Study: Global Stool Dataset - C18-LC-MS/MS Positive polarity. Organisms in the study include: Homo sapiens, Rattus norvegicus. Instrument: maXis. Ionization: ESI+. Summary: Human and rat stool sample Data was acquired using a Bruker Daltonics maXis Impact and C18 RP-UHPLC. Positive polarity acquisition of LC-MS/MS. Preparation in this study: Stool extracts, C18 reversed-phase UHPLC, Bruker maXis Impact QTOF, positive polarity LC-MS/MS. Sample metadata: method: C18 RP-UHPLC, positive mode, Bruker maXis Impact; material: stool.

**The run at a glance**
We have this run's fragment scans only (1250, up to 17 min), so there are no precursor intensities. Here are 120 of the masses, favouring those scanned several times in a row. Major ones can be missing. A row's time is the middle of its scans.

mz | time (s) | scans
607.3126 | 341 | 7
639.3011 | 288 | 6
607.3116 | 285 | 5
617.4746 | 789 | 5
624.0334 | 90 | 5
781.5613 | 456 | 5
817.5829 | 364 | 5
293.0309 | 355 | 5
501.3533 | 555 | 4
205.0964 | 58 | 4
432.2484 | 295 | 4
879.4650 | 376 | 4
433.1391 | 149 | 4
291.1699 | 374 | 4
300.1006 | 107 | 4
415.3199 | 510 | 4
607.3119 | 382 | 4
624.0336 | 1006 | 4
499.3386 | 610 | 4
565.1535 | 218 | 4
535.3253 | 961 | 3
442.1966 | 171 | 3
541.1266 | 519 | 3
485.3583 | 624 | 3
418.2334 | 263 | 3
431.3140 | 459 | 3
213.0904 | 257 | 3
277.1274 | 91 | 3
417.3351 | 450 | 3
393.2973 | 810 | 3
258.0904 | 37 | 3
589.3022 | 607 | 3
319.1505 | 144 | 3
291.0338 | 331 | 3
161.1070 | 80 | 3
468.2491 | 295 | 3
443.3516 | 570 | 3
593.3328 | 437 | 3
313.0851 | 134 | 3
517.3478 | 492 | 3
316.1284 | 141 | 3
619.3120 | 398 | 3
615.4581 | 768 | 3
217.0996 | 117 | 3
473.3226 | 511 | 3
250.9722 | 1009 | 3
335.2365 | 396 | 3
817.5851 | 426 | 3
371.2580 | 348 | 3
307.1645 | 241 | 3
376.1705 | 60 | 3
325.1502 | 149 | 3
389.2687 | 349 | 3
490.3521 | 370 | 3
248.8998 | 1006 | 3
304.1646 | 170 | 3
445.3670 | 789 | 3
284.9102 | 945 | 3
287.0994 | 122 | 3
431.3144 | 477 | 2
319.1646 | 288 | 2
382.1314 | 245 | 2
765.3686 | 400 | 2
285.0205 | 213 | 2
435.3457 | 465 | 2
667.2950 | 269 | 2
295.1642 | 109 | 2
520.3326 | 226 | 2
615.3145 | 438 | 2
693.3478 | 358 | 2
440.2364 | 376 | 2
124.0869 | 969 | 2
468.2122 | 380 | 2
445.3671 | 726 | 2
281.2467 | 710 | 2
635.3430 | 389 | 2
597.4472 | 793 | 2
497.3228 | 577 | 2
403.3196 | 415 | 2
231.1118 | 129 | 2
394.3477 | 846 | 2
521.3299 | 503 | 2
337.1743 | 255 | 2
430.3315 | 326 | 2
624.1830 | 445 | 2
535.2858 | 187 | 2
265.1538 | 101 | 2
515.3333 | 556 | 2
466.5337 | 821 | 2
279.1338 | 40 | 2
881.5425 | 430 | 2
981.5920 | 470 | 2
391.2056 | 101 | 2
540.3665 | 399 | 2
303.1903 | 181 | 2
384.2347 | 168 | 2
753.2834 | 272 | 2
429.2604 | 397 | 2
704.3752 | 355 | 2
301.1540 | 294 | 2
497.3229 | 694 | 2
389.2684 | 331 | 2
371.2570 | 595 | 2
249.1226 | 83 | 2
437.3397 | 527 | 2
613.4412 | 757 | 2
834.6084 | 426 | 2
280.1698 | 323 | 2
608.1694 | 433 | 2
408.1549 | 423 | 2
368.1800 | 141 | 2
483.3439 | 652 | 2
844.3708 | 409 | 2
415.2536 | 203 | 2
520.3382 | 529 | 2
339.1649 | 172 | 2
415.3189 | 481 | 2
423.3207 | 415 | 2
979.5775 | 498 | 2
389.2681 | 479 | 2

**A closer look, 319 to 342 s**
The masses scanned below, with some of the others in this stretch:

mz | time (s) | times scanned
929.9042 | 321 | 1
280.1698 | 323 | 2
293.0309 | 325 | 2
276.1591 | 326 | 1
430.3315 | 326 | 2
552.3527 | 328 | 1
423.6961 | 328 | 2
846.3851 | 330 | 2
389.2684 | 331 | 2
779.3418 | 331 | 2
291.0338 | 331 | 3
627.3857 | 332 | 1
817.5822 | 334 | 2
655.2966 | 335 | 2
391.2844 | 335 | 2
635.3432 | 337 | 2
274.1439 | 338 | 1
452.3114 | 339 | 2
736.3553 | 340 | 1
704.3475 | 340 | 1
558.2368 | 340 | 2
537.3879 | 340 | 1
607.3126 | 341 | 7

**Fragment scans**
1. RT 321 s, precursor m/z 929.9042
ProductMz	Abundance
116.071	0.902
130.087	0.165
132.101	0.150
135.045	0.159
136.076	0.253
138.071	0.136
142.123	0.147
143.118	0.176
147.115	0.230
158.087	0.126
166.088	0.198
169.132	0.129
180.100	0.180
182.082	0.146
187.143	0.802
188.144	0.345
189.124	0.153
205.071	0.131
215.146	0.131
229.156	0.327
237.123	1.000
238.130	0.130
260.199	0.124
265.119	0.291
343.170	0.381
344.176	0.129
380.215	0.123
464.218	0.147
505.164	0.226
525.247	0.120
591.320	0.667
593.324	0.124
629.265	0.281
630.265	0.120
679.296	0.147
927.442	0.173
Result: By mass alone: 142.123 C8H16NO+, 136.076 C8H10NO+, 116.071 C5H10NO2+.

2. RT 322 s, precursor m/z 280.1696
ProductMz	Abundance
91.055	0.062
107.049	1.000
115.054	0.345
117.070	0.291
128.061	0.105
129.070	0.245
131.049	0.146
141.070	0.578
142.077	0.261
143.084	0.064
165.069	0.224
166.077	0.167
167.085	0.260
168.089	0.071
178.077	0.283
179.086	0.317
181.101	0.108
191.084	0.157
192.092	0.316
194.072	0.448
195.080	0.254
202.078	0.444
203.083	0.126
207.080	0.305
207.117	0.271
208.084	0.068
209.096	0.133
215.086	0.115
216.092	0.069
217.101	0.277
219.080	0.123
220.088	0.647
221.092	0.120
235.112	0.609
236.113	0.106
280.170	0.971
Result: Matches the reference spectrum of Doxepin. Formula C19H21NO, ion [M+H]+, structure CN(C)CCC=C1c2ccccc2COc2ccccc21.
Fragment ions: 280.170 precursor; 235.112 C17H15O+ loss of C2H7N; 220.088 C16H12O+•; 217.101 C17H13+; 209.096 C15H13O+ (piece *C=C1c2ccccc2COc2ccccc21); 207.117 C16H15+ loss of C3H7NO; 207.080 C15H11O+ (piece *C=C1c2ccccc2COc2ccccc21); 202.078 C16H10+•; 195.080 C14H11O+ loss of C5H11N; 194.072 C14H10O+•; 192.092 C15H12+•; 191.084 C15H11+ loss of C4H11NO; 181.101 C14H13+ loss of C5H9NO; 179.086 C14H11+ loss of C5H11NO; 178.077 C14H10+•; 167.085 C13H11+ loss of C6H11NO; 166.077 C13H10+•; 165.069 C13H9+ loss of C6H13NO; 142.077 C11H10+•; 141.070 C11H9+ loss of C8H13NO; 131.049 C9H7O+ loss of C10H15N; 129.070 C10H9+ loss of C9H13NO; 128.061 C10H8+•; 117.070 C9H9+ loss of C10H13NO; 115.054 C9H7+ loss of C10H15NO; 107.049 C7H7O+ loss of C12H15N; 91.055 C7H7+ benzyl/tropylium

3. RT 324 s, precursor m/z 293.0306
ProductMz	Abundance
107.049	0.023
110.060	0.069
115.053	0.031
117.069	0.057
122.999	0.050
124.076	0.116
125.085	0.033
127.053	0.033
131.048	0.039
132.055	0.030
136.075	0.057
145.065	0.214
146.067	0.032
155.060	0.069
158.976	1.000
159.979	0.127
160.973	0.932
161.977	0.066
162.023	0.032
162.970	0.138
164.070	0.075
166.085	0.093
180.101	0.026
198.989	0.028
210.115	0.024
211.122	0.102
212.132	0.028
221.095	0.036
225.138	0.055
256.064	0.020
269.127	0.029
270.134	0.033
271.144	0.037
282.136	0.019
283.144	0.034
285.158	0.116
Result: Probably not a sample metabolite as such: calcium adduct ion, CaC10H14O6Na+. Confidence 0.53.

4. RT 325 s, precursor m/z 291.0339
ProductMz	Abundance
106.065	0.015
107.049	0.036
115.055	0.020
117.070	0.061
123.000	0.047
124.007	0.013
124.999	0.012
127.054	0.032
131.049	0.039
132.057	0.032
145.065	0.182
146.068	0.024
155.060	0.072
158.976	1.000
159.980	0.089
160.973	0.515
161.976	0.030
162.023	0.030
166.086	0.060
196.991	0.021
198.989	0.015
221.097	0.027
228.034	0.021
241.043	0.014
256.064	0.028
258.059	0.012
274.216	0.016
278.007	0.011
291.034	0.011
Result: Best ion formula, uncertain: C16H13Cl2O+. Confidence 0.89.
Fragment ions: 291.034 precursor; 158.976 C7H5Cl2+ loss of C9H8O; 145.065 C10H9O+ loss of C6H4Cl2; 123.000 C7H4Cl+ loss of C9H9ClO; 117.070 C9H9+ loss of C7H4Cl2O

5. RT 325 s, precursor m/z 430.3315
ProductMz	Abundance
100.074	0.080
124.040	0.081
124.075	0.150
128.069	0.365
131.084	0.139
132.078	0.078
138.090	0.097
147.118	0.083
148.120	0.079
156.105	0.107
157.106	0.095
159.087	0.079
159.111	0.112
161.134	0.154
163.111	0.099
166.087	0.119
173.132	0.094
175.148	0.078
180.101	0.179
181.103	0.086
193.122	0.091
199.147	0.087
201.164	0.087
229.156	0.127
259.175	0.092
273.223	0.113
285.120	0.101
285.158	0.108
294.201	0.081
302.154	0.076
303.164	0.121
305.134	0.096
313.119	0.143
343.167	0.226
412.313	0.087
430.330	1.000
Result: Best ion formula, uncertain: C27H44NO3+.

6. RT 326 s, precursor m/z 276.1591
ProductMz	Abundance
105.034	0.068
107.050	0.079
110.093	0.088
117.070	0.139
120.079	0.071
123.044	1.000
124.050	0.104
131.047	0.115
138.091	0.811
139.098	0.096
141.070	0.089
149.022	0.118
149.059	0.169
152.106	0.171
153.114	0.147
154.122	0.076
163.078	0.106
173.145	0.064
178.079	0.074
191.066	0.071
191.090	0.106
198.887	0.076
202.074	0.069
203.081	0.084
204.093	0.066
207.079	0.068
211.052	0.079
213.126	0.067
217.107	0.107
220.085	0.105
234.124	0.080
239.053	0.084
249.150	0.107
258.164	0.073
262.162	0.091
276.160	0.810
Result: Likely formula C16H21NO3 ([M+H]+, ion C16H22NO3+). Confidence 0.81.
Fragment ions: 276.160 precursor; 213.126 C15H17O+ loss of CH5NO2; 154.122 C9H16NO+ loss of C7H6O2; 152.106 C9H14NO+ loss of C7H8O2; 149.059 C9H9O2+ loss of C7H13NO; 149.022 C8H5O3+ loss of C8H17N; 141.070 C11H9+ loss of C5H13NO3; 138.091 C8H12NO+ loss of C8H10O2; 123.044 C7H7O2+ loss of C9H15NO; 117.070 C9H9+ loss of C7H13NO3; 107.050 C7H7O+ loss of C9H15NO2; 105.034 C7H5O+ loss of C9H17NO2

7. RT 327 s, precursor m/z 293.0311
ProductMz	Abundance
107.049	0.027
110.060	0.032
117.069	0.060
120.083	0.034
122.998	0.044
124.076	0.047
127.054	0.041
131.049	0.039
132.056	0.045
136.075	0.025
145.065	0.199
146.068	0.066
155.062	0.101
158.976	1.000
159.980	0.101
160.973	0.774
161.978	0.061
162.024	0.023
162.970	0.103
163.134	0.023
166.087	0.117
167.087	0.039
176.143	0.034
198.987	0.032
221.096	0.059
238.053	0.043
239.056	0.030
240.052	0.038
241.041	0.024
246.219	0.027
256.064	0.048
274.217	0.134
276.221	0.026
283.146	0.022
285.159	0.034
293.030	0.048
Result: Probably not a sample metabolite as such: calcium adduct ion, CaC10H14O6Na+. Confidence 0.53.

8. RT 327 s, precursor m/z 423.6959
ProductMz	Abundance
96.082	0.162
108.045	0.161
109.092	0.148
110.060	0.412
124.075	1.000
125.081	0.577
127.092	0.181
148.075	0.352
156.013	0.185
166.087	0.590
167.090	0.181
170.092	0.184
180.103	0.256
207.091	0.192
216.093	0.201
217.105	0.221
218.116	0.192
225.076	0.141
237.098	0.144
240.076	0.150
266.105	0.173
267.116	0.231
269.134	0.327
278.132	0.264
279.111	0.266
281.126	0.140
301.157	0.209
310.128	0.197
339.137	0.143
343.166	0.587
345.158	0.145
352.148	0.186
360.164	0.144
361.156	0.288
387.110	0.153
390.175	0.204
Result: By mass alone: 110.060 C6H8NO+, 108.045 C6H6NO+.

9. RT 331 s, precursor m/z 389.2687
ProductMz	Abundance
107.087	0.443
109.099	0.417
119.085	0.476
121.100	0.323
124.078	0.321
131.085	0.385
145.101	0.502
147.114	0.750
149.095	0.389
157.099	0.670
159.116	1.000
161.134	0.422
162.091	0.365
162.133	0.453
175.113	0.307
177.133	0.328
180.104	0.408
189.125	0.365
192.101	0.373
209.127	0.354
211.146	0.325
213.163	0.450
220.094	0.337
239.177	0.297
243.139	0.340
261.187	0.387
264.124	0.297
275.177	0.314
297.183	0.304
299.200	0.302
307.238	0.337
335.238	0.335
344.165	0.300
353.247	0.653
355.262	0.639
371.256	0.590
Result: Ion formula C24H37O4+; adduct and structure open.

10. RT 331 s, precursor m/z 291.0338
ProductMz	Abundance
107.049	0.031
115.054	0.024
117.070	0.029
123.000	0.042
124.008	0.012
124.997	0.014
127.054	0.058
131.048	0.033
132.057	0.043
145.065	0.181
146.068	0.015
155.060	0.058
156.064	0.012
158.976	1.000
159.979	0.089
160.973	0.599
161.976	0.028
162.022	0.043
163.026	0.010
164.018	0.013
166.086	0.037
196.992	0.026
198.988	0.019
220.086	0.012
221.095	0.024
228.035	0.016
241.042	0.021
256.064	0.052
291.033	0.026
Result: Best ion formula, uncertain: C16H13Cl2O+. Confidence 0.89.
Fragment ions: 291.033 precursor; 158.976 C7H5Cl2+ loss of C9H8O; 145.065 C10H9O+ loss of C6H4Cl2; 127.054 C10H7+ loss of C6H6Cl2O; 123.000 C7H4Cl+ loss of C9H9ClO

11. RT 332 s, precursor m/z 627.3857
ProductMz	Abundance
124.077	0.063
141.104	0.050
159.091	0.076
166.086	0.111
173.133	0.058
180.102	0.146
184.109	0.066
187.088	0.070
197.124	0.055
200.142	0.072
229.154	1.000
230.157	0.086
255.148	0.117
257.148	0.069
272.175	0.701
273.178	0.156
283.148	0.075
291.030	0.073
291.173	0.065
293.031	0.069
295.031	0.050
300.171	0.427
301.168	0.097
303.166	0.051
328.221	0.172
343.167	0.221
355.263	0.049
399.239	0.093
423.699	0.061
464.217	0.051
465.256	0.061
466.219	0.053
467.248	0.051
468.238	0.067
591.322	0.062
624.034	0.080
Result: Likely formula C33H50N6O6 ([M+H]+, ion C33H51N6O6+). Confidence 0.92. Likely class: Polypeptides.
Fragment ions: 468.238 C27H34NO6+ loss of C6H17N5; 466.219 C27H32NO6+ loss of C6H19N5; 399.239 C22H31N4O3+; 328.221 C16H30N3O4+; 303.166 C12H23N4O5+; 301.168 C21H21N2+; 291.173 C21H23O+; 283.148 C22H19+; 272.175 C16H22N3O+; 257.148 C12H21N2O4+; 255.148 C16H19N2O+; 229.154 C11H21N2O3+; 200.142 C14H18N+; 197.124 C5H17N4O4+; 180.102 C10H14NO2+; 173.133 C13H17+; 166.086 C9H12NO2+; 159.091 C10H11N2+

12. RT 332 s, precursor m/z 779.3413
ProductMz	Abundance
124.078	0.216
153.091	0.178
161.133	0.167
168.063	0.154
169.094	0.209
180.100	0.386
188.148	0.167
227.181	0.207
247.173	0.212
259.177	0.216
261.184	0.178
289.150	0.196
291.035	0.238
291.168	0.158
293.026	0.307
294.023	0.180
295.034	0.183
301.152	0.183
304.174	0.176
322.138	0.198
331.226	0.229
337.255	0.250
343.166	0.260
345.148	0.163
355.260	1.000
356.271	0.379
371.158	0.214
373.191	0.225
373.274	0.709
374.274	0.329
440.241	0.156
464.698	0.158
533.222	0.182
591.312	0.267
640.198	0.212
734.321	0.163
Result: Precursor loses CH3NO to 734.321. By mass alone: 161.133 C12H17+.

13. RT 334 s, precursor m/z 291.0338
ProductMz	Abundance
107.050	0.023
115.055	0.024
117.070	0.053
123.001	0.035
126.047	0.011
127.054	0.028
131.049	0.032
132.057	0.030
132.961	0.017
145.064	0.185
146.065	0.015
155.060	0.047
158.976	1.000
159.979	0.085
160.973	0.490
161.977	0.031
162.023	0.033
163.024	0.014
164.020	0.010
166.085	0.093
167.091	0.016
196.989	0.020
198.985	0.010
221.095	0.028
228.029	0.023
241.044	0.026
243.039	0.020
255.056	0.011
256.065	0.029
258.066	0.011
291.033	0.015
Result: Best ion formula, uncertain: C16H13Cl2O+. Confidence 0.89.
Fragment ions: 291.033 precursor; 158.976 C7H5Cl2+ loss of C9H8O; 145.064 C10H9O+ loss of C6H4Cl2; 117.070 C9H9+ loss of C7H4Cl2O

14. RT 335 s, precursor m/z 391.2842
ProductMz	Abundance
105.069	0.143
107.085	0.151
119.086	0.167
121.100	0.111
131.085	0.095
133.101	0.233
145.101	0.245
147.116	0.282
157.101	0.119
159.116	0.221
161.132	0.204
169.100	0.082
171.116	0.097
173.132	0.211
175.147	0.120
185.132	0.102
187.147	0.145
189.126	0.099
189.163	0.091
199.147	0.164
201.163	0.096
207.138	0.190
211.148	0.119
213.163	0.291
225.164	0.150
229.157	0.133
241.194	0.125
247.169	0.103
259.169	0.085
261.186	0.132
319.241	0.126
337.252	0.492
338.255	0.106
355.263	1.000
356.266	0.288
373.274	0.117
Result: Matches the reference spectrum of cholic acid. Formula C24H40O5, ion [M+H-H2O]+, structure CC(CCC(=O)O)C1CCC2C3C(O)CC4CC(O)CCC4(C)C3CC(O)C12C.
Fragment ions: 373.274 C24H37O3+ loss of H2O; 355.263 C24H35O2+ loss of 2 H2O; 337.252 C24H33O+ loss of 3 H2O; 319.241 C24H31+; 261.186 C17H25O2+ loss of C7H14O2; 259.169 C17H23O2+ loss of C7H16O2; 247.169 C16H23O2+ loss of C8H16O2; 241.194 C18H25+ loss of C6H14O4; 229.157 C16H21O+ loss of C8H18O3; 213.163 C16H21+ loss of C8H18O4; 211.148 C16H19+; 207.138 C13H19O2+ loss of C11H20O2; 201.163 C15H21+ loss of C9H18O4; 199.147 C15H19+ loss of C9H20O4; 189.126 C13H17O+; 187.147 C14H19+; 185.132 C14H17+; 175.147 C13H19+; 173.132 C13H17+; 171.116 C13H15+; 169.100 C13H13+; 161.132 C12H17+; 159.116 C12H15+; 157.101 C12H13+; 147.116 C11H15+; 145.101 C11H13+; 133.101 C10H13+; 131.085 C10H11+; 121.100 C9H13+; 119.086 C9H11+; 107.085 C8H11+; 105.069 C8H9+

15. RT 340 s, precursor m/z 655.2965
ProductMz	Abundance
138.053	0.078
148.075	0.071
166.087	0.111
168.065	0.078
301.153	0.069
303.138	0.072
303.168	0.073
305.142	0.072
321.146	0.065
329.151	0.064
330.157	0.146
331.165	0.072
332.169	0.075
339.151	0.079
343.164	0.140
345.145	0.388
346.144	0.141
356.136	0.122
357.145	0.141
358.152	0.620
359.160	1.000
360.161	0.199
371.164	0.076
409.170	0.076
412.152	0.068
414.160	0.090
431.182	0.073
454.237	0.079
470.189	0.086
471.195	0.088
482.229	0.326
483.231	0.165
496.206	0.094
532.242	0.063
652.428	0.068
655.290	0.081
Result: Ranked ion formulas (unconfirmed): C33H43N4O10+, score 0.13.

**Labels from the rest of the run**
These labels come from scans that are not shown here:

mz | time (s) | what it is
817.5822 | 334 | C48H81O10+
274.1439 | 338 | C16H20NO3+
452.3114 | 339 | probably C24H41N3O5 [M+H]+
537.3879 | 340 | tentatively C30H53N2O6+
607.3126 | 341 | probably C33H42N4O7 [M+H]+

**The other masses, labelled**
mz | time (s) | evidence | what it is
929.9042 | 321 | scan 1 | unlabelled
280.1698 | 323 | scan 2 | putatively Doxepin, C19H21NO [M+H]+
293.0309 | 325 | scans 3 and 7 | probably a calcium adduct ion
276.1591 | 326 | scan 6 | probably C16H21NO3 [M+H]+
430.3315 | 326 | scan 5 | tentatively C27H44NO3+
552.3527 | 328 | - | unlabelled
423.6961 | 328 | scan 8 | unlabelled
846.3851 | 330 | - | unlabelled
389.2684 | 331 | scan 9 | probably C24H37O4+
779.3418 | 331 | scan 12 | unlabelled
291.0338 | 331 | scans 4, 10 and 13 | tentatively C16H13Cl2O+
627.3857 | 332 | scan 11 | probably C33H50N6O6 [M+H]+
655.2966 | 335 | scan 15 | unlabelled
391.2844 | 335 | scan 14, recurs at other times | putatively cholic acid, C24H40O5 [M+H-H2O]+ (perhaps background, or a peak's tail)
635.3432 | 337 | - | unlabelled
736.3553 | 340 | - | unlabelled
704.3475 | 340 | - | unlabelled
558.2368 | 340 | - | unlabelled